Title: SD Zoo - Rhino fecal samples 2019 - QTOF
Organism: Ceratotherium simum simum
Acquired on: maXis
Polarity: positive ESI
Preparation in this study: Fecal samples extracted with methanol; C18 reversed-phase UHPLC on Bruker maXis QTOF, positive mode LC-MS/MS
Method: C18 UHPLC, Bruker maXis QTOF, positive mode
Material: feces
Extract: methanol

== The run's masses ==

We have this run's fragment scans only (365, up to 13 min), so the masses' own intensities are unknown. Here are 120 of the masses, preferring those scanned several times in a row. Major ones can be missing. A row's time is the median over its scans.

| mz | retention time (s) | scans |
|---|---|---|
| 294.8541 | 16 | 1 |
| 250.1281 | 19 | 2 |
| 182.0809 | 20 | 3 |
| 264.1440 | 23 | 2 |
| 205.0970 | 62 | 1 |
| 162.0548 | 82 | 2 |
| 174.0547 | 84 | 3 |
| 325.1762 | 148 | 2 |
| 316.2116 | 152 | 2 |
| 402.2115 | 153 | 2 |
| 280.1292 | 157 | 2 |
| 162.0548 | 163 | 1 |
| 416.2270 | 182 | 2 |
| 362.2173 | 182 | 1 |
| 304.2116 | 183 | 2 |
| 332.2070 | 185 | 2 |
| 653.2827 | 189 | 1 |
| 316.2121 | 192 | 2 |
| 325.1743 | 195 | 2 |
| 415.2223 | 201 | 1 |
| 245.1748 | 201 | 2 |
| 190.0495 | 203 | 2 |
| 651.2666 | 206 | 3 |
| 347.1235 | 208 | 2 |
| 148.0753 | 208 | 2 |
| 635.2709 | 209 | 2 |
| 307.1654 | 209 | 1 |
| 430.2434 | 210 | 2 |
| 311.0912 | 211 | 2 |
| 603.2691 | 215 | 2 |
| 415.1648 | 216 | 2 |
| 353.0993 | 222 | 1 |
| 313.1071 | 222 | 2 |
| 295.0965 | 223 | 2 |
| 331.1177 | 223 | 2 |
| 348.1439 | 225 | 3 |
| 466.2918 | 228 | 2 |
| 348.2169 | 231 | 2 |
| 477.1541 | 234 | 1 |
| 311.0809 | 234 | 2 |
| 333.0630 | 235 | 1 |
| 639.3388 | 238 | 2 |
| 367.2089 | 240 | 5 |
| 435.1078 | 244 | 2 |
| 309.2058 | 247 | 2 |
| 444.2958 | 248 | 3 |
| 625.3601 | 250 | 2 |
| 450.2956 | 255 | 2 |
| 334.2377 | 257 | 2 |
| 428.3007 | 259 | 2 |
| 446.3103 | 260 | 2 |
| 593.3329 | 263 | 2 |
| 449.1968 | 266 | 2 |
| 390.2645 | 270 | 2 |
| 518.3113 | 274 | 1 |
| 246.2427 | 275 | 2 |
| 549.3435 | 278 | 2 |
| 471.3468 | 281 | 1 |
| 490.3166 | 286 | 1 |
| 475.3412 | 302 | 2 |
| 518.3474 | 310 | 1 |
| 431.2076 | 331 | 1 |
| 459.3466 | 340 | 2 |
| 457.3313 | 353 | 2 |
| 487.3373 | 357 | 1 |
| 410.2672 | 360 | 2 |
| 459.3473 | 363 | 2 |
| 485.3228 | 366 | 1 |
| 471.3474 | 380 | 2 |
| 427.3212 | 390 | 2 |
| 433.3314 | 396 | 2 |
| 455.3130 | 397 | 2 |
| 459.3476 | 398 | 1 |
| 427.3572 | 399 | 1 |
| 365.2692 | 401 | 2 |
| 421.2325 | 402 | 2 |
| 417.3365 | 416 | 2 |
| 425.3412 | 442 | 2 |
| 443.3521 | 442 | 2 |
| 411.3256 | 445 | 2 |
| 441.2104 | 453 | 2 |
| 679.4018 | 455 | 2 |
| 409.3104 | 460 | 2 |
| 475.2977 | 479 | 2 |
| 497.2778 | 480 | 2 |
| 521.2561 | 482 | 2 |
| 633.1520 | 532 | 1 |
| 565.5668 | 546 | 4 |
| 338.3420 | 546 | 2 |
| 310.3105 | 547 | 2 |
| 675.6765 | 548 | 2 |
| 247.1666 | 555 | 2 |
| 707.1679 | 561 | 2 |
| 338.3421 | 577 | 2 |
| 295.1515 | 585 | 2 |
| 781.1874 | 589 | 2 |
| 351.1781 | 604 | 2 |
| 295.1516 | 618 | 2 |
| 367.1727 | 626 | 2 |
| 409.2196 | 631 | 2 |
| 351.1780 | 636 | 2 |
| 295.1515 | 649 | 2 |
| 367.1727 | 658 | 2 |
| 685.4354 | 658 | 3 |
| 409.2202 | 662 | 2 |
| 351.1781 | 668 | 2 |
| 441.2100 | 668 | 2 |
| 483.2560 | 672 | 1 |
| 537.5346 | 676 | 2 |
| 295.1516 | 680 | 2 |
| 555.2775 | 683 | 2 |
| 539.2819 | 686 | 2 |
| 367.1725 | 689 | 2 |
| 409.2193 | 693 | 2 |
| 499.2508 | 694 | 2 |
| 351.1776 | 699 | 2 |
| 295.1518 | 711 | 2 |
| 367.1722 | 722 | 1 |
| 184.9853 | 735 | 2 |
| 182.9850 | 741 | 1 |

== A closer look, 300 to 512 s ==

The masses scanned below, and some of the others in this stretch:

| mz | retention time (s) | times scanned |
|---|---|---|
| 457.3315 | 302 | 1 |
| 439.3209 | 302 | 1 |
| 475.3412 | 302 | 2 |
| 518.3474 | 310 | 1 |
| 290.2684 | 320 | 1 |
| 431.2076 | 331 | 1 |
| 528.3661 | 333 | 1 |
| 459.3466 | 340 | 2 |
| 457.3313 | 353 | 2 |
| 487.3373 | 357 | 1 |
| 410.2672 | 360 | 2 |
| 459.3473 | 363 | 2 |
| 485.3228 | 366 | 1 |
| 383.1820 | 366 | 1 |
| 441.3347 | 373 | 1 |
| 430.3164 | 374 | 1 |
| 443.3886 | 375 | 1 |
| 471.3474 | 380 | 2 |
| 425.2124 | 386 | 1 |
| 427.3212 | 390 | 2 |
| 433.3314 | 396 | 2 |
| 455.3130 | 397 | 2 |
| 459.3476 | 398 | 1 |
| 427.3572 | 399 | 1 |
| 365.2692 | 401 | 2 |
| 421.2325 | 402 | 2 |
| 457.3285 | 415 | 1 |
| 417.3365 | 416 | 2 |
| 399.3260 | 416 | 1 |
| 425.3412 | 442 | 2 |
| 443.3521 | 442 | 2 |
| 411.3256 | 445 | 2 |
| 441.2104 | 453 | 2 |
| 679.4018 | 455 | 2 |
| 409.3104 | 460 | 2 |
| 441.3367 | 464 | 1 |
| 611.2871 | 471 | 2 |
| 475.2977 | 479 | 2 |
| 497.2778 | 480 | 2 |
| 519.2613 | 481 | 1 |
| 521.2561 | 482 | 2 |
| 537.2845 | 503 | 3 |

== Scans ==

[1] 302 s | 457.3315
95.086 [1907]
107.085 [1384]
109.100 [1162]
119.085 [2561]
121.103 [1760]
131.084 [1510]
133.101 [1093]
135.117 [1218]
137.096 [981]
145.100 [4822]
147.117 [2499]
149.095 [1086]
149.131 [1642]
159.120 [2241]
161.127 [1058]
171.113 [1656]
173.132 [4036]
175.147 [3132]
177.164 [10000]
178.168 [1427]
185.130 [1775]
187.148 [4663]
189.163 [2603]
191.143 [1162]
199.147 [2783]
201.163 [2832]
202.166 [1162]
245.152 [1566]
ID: Ion formula C29H45O4+; adduct and structure open.
Structure candidates for C29H44O4 [M+H]+, most likely first: 30-Norhederagenin, C=C1CCC2(C(=O)O)CCC3(C)C(=CCC4C5(C)CCC(O)C(C)(CO)C5CCC43C)C2C1: 5%; CC(C)=CCCC1=C2C(CC3(C)C2CC(O)C2C4(C)CCC(O)C(C)C4CCC23C)OC1=O: 5%; other: 90%
Peak assignments: m/z 245.152 C16H21O2+; m/z 201.163 C15H21+; m/z 199.147 C15H19+; m/z 191.143 C13H19O+; m/z 189.163 C14H21+; m/z 187.148 C14H19+; m/z 175.147 C13H19+; m/z 173.132 C13H17+; m/z 149.131 C11H17+; m/z 149.095 C10H13O+; m/z 147.117 C11H15+; m/z 145.100 C11H13+; m/z 137.096 C9H13O+; m/z 135.117 C10H15+; m/z 133.101 C10H13+; m/z 119.085 C9H11+; m/z 109.100 C8H13+; m/z 107.085 C8H11+; m/z 95.086 C7H11+

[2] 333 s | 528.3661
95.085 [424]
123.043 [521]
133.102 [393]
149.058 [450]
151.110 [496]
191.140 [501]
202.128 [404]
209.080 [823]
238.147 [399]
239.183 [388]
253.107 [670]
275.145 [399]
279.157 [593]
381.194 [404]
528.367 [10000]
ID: Tentative composition C30H51NNaO5+. This ion alone may not settle the call.
Peak assignments: m/z 528.367 precursor; m/z 253.107 C13H17O5+; m/z 209.080 C11H13O4+; m/z 191.140 C11H20NaO+; m/z 151.110 C8H16NaO+; m/z 149.058 C7H10NaO2+; m/z 123.043 C7H7O2+; m/z 95.085 C7H11+

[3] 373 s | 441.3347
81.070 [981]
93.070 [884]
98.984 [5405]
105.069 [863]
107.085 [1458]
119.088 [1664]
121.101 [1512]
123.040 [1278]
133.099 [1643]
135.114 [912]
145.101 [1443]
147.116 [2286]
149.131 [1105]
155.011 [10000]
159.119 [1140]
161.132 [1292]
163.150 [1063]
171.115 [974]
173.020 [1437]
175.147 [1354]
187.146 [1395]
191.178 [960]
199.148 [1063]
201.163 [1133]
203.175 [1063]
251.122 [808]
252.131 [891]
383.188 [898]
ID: Tentative composition C29H45O3+. Some main peaks are unassigned, so the spectrum may be mixed.

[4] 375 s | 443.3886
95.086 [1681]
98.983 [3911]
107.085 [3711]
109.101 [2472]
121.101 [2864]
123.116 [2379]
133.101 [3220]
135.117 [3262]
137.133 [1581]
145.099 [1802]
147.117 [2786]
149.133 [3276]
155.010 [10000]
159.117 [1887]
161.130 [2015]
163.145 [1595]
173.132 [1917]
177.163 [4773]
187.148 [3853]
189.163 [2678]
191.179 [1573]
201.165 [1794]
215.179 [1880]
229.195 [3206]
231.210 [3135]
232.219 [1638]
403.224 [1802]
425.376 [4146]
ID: Mass differences fit H2O to 425.376. Low-mass fragments fit 173.132 C13H17+, 159.117 C12H15+, 149.133 C11H17+, 147.117 C11H15+, 137.133 C10H17+, 135.117 C10H15+, 133.101 C10H13+, 123.116 C9H15+, 121.101 C9H13+, 109.101 C8H13+, 107.085 C8H11+. No formula scored well. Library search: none.

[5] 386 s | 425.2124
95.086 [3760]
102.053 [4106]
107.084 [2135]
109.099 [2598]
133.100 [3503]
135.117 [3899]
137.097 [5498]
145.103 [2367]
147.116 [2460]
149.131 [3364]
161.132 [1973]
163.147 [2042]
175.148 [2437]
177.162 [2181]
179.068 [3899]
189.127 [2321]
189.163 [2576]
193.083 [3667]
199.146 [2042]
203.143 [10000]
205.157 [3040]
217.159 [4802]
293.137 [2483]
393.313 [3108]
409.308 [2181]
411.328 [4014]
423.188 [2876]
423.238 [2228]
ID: Low-mass fragments fit 163.147 C12H19+, 161.132 C12H17+, 147.116 C11H15+, 135.117 C10H15+, 133.100 C10H13+, 107.084 C8H11+, 95.086 C7H11+. No formula scored well. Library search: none.

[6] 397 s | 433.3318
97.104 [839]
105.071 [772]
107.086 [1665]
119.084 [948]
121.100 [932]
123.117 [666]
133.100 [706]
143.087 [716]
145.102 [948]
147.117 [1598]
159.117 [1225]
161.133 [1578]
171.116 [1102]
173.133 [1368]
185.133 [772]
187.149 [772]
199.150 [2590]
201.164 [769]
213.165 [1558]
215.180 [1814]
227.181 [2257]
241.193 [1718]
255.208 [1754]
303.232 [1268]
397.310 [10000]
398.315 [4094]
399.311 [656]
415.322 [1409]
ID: Ion formula C27H45O4+; adduct and structure open. Likely class: Steroids and steroid derivatives. A better scan would help confirm this.
Structure candidates, most likely first: 3beta,4beta-dihydroxycholest-5-en-26-oate, CC(CCCC(C)C1CCC2C3CC=C4C(O)C(O)CCC4(C)C3CCC12C)C(=O)O as [M+H]+: 4%; trihydroxycholestanoic acid, CC(CCCC(C)C1CCC2C3C(O)CC4CC(O)CCC4(C)C3CC(O)C12C)C(=O)O as [M+H-H2O]+: 4%; CC(CCCC(C)C1CC(O)C2C3C(O)CC4CC(O)CCC4(C)C3CCC12C)C(=O)O as [M+H-H2O]+: 3%; CC(CCCC(C)C1C(O)CC2C3C(O)CC4CC(O)CCC4(C)C3CCC21C)C(=O)O as [M+H-H2O]+: 3%; other: 86%
Peak assignments: m/z 397.310 C27H41O2+ (2 H2O lost); m/z 303.232 C20H31O2+; m/z 241.193 C18H25+; m/z 173.133 C13H17+; m/z 171.116 C13H15+; m/z 161.133 C12H17+; m/z 159.117 C12H15+; m/z 147.117 C11H15+; m/z 133.100 C10H13+; m/z 123.117 C9H15+; m/z 107.086 C8H11+

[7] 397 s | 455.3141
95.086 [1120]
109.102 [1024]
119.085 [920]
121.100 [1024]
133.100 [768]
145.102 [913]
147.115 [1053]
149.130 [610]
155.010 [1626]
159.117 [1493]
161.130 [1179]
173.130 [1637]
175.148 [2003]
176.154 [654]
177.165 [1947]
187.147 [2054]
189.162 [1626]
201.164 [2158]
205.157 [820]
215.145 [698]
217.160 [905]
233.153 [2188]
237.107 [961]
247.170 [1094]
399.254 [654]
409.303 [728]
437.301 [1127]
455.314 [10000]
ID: Ion formula C27H44NaO4+; adduct and structure open. This ion alone may not settle the call.
Peak assignments: m/z 455.314 precursor; m/z 437.301 C27H42NaO3+ (H2O lost); m/z 247.170 C16H23O2+; m/z 233.153 C15H21O2+; m/z 205.157 C14H21O+; m/z 201.164 C15H21+; m/z 187.147 C14H19+; m/z 175.148 C13H19+; m/z 159.117 C12H15+; m/z 133.100 C10H13+; m/z 121.100 C9H13+; m/z 119.085 C9H11+; m/z 109.102 C8H13+; m/z 95.086 C7H11+

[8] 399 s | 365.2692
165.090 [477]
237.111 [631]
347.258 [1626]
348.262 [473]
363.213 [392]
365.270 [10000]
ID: Tentative composition C22H37O4+.
Structure candidates for C22H36O4 [M+H]+, most likely first: 2,4-dihydroxy-6-pentadecylbenzoic acid, CCCCCCCCCCCCCCCc1cc(O)cc(O)c1C(=O)O: 24%; other: 76%
Peak assignments: m/z 365.270 precursor; m/z 347.258 C22H35O3+ (H2O lost); m/z 237.111 C13H17O4+; m/z 165.090 C10H13O2+

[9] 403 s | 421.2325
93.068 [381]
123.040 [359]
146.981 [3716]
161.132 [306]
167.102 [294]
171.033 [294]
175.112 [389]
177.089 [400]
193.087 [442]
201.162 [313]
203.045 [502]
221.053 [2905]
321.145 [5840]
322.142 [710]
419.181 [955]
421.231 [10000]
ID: Ion formula C18H39NaO7P+; adduct and structure open. A better scan would help confirm this.

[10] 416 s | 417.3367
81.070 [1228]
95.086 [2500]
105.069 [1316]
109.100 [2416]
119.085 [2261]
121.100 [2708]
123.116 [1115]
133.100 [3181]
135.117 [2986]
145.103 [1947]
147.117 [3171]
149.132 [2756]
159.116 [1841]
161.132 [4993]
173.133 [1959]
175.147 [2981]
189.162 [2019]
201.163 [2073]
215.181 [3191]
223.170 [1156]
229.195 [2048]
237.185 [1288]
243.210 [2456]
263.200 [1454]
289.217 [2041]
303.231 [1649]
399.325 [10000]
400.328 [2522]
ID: Ion formula C27H45O3+; adduct and structure open. Likely class: Steroids and steroid derivatives.
Peak assignments: m/z 399.325 C27H43O2+ (H2O lost); m/z 303.231 C20H31O2+; m/z 289.217 C19H29O2+; m/z 263.200 C17H27O2+; m/z 243.210 C18H27+; m/z 237.185 C15H25O2+; m/z 229.195 C17H25+; m/z 223.170 C14H23O2+; m/z 201.163 C15H21+; m/z 175.147 C13H19+; m/z 161.132 C12H17+; m/z 159.116 C12H15+; m/z 149.132 C11H17+; m/z 147.117 C11H15+; m/z 135.117 C10H15+; m/z 133.100 C10H13+; m/z 123.116 C9H15+; m/z 119.085 C9H11+; m/z 109.100 C8H13+; m/z 105.069 C8H9+; m/z 95.086 C7H11+; m/z 81.070 C6H9+

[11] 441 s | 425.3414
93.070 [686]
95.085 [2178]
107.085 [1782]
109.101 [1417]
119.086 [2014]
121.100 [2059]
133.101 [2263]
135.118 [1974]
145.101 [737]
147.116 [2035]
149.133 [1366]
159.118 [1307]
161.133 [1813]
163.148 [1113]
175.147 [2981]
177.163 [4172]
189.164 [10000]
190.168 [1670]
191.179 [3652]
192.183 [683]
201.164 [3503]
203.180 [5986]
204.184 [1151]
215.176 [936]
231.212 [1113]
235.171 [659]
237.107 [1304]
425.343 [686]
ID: Ion formula C29H45O2+; adduct and structure open. Likely class: Prenol lipids.
Peak assignments: m/z 425.343 precursor; m/z 203.180 C15H23+; m/z 201.164 C15H21+; m/z 191.179 C14H23+; m/z 189.164 C14H21+; m/z 177.163 C13H21+; m/z 175.147 C13H19+; m/z 163.148 C12H19+; m/z 149.133 C11H17+; m/z 147.116 C11H15+; m/z 145.101 C11H13+; m/z 133.101 C10H13+; m/z 121.100 C9H13+; m/z 119.086 C9H11+; m/z 109.101 C8H13+; m/z 107.085 C8H11+; m/z 95.085 C7H11+; m/z 93.070 C7H9+

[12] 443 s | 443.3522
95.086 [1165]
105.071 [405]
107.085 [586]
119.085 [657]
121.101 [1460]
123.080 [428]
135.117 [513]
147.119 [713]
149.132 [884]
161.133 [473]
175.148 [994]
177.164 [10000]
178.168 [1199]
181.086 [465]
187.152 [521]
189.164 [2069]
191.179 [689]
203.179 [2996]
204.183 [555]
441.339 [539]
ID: Likely formula C29H46O3 ([M+H]+, ion C29H47O3+). Likely class: Prenol lipids.
Peak assignments: m/z 203.179 C15H23+; m/z 191.179 C14H23+; m/z 189.164 C14H21+; m/z 181.086 C10H13O3+; m/z 177.164 C13H21+; m/z 175.148 C13H19+; m/z 161.133 C12H17+; m/z 149.132 C11H17+; m/z 135.117 C10H15+; m/z 123.080 C8H11O+; m/z 121.101 C9H13+; m/z 119.085 C9H11+; m/z 107.085 C8H11+; m/z 95.086 C7H11+

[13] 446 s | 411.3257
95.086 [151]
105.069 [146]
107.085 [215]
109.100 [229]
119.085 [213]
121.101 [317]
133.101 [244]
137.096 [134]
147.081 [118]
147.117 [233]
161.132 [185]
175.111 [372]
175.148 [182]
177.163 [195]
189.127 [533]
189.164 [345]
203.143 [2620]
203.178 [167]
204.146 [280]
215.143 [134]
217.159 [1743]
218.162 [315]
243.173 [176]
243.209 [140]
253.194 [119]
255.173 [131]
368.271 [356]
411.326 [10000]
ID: Ion formula C28H43O2+; adduct and structure open.
Peak assignments: m/z 411.326 precursor; m/z 368.271 C25H36O2+•; m/z 255.173 C18H23O+; m/z 253.194 C19H25+; m/z 243.209 C18H27+; m/z 243.173 C17H23O+; m/z 217.159 C15H21O+; m/z 215.143 C15H19O+; m/z 203.178 C15H23+; m/z 203.143 C14H19O+; m/z 189.164 C14H21+; m/z 189.127 C13H17O+; m/z 177.163 C13H21+; m/z 175.148 C13H19+; m/z 175.111 C12H15O+; m/z 161.132 C12H17+; m/z 147.117 C11H15+; m/z 147.081 C10H11O+; m/z 137.096 C9H13O+; m/z 133.101 C10H13+; m/z 121.101 C9H13+; m/z 119.085 C9H11+; m/z 109.100 C8H13+; m/z 107.085 C8H11+; m/z 105.069 C8H9+; m/z 95.086 C7H11+

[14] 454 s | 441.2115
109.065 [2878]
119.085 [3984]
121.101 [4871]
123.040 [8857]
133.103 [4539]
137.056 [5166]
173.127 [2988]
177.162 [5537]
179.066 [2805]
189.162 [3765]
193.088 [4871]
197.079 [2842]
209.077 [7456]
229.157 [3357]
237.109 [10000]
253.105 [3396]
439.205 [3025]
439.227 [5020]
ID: Tentative composition C20H34NaO9+. A better scan would help confirm this.

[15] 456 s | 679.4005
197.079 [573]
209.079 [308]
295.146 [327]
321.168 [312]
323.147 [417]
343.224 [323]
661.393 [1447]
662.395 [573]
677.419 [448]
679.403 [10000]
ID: Candidate ion formulas, none certain: C35H60NaO11+ 0.65. The first would be C35H60O11 as [M+Na]+. If C35H60NaO11+: fragment formulas: 661.393 C35H58NaO10+, 343.224 C20H32NaO3+, 209.079 C9H14NaO4+, 197.079 C8H14NaO4+. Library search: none.

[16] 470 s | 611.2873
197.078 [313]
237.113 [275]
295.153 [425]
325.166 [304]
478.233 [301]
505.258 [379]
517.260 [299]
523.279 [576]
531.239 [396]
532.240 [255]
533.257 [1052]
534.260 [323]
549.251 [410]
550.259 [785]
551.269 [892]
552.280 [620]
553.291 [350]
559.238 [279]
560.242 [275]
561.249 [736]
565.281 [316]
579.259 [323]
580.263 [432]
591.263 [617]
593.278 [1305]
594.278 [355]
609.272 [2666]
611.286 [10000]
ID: Likely formula C35H38N4O6 ([M+H]+, ion C35H39N4O6+).

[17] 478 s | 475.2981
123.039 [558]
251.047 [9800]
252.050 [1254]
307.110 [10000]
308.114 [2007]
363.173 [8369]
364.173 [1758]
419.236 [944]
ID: Likely formula C28H43O4P ([M+H]+, ion C28H44O4P+). Likely class: Organic phosphoric acids and derivatives.
Peak assignments: m/z 363.173 C20H28O4P+; m/z 307.110 C16H20O4P+; m/z 251.047 C12H12O4P+

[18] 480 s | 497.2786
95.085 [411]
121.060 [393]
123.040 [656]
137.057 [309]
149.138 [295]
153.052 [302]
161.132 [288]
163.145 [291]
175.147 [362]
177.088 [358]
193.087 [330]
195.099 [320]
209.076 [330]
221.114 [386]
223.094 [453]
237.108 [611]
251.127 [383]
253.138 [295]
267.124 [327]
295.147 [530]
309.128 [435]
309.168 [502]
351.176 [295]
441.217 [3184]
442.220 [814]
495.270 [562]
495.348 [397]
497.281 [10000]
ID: Elutes with scan 17, and together they fit one molecule, C28H43O4P, as [M+H]+ there and [M+Na]+ here. Going by this scan only: Low-mass fragments fit 161.132 C12H17+, 95.085 C7H11+. No formula scored well. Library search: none.

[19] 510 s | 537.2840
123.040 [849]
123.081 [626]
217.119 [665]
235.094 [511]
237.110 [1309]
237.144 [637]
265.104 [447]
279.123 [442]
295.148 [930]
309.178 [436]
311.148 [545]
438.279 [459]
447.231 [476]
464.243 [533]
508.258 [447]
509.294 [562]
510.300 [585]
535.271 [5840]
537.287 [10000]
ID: Tentative composition C33H37N4O3+. A better scan would help confirm this.

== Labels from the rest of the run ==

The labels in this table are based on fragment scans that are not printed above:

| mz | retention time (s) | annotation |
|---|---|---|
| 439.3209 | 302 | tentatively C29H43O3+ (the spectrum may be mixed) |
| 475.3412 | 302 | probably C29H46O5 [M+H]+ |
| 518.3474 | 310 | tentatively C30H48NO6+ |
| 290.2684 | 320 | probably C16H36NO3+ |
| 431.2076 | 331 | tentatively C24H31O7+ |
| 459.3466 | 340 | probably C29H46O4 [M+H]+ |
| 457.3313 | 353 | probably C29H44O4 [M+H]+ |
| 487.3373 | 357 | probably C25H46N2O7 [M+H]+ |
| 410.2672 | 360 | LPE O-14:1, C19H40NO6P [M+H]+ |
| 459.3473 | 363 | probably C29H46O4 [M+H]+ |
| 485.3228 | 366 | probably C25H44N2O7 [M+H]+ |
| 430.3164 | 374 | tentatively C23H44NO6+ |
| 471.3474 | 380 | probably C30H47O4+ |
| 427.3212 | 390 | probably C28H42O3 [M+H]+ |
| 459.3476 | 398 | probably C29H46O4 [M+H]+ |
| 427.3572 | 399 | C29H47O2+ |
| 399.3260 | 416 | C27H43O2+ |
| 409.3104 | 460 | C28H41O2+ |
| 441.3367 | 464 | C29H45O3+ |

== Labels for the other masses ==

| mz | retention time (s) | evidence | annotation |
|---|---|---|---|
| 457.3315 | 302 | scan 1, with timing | probably [M+H-H2O]+ of the molecule that gives 475.3412 (C29H46O5) |
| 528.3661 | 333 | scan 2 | tentatively C30H51NNaO5+ |
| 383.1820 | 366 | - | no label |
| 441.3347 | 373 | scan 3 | tentatively C29H45O3+ (the spectrum may be mixed) |
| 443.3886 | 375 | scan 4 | no label |
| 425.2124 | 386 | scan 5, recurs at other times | no label (perhaps background, or a peak's tail) |
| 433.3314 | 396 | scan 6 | probably C27H45O4+ |
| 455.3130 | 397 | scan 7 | probably C27H44NaO4+ |
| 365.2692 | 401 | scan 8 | tentatively C22H37O4+ |
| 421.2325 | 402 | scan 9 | probably C18H39NaO7P+ |
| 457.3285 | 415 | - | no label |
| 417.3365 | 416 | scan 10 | C27H45O3+ |
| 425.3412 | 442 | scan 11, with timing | probably [M+H-H2O]+ of the molecule that gives 443.3521 (C29H46O3) |
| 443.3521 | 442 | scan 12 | probably C29H46O3 [M+H]+ |
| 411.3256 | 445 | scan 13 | C28H43O2+ |
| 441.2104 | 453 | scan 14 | tentatively C20H34NaO9+ |
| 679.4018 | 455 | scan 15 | no label |
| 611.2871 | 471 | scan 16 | probably C35H38N4O6 [M+H]+ |
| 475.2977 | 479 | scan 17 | probably C28H43O4P [M+H]+ |
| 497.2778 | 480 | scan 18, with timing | probably [M+Na]+ of the molecule that gives 475.2977 (C28H43O4P) |
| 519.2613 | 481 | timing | probably [M+2Na-H]+ of the molecule that gives 475.2977 (C28H43O4P) |
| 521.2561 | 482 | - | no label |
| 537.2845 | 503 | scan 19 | tentatively C33H37N4O3+ |

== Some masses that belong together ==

- At 302 s, 2 masses probably come from one molecule, C29H46O5: 475.3412 [M+H]+ and 457.3315 [M+H-H2O]+.
- At 442 s, 2 masses probably come from one molecule, C29H46O3: 443.3521 [M+H]+ and 425.3412 [M+H-H2O]+.
- At 479 s, 3 masses probably come from one molecule, C28H43O4P: 475.2977 [M+H]+, 497.2778 [M+Na]+ and 519.2613 [M+2Na-H]+.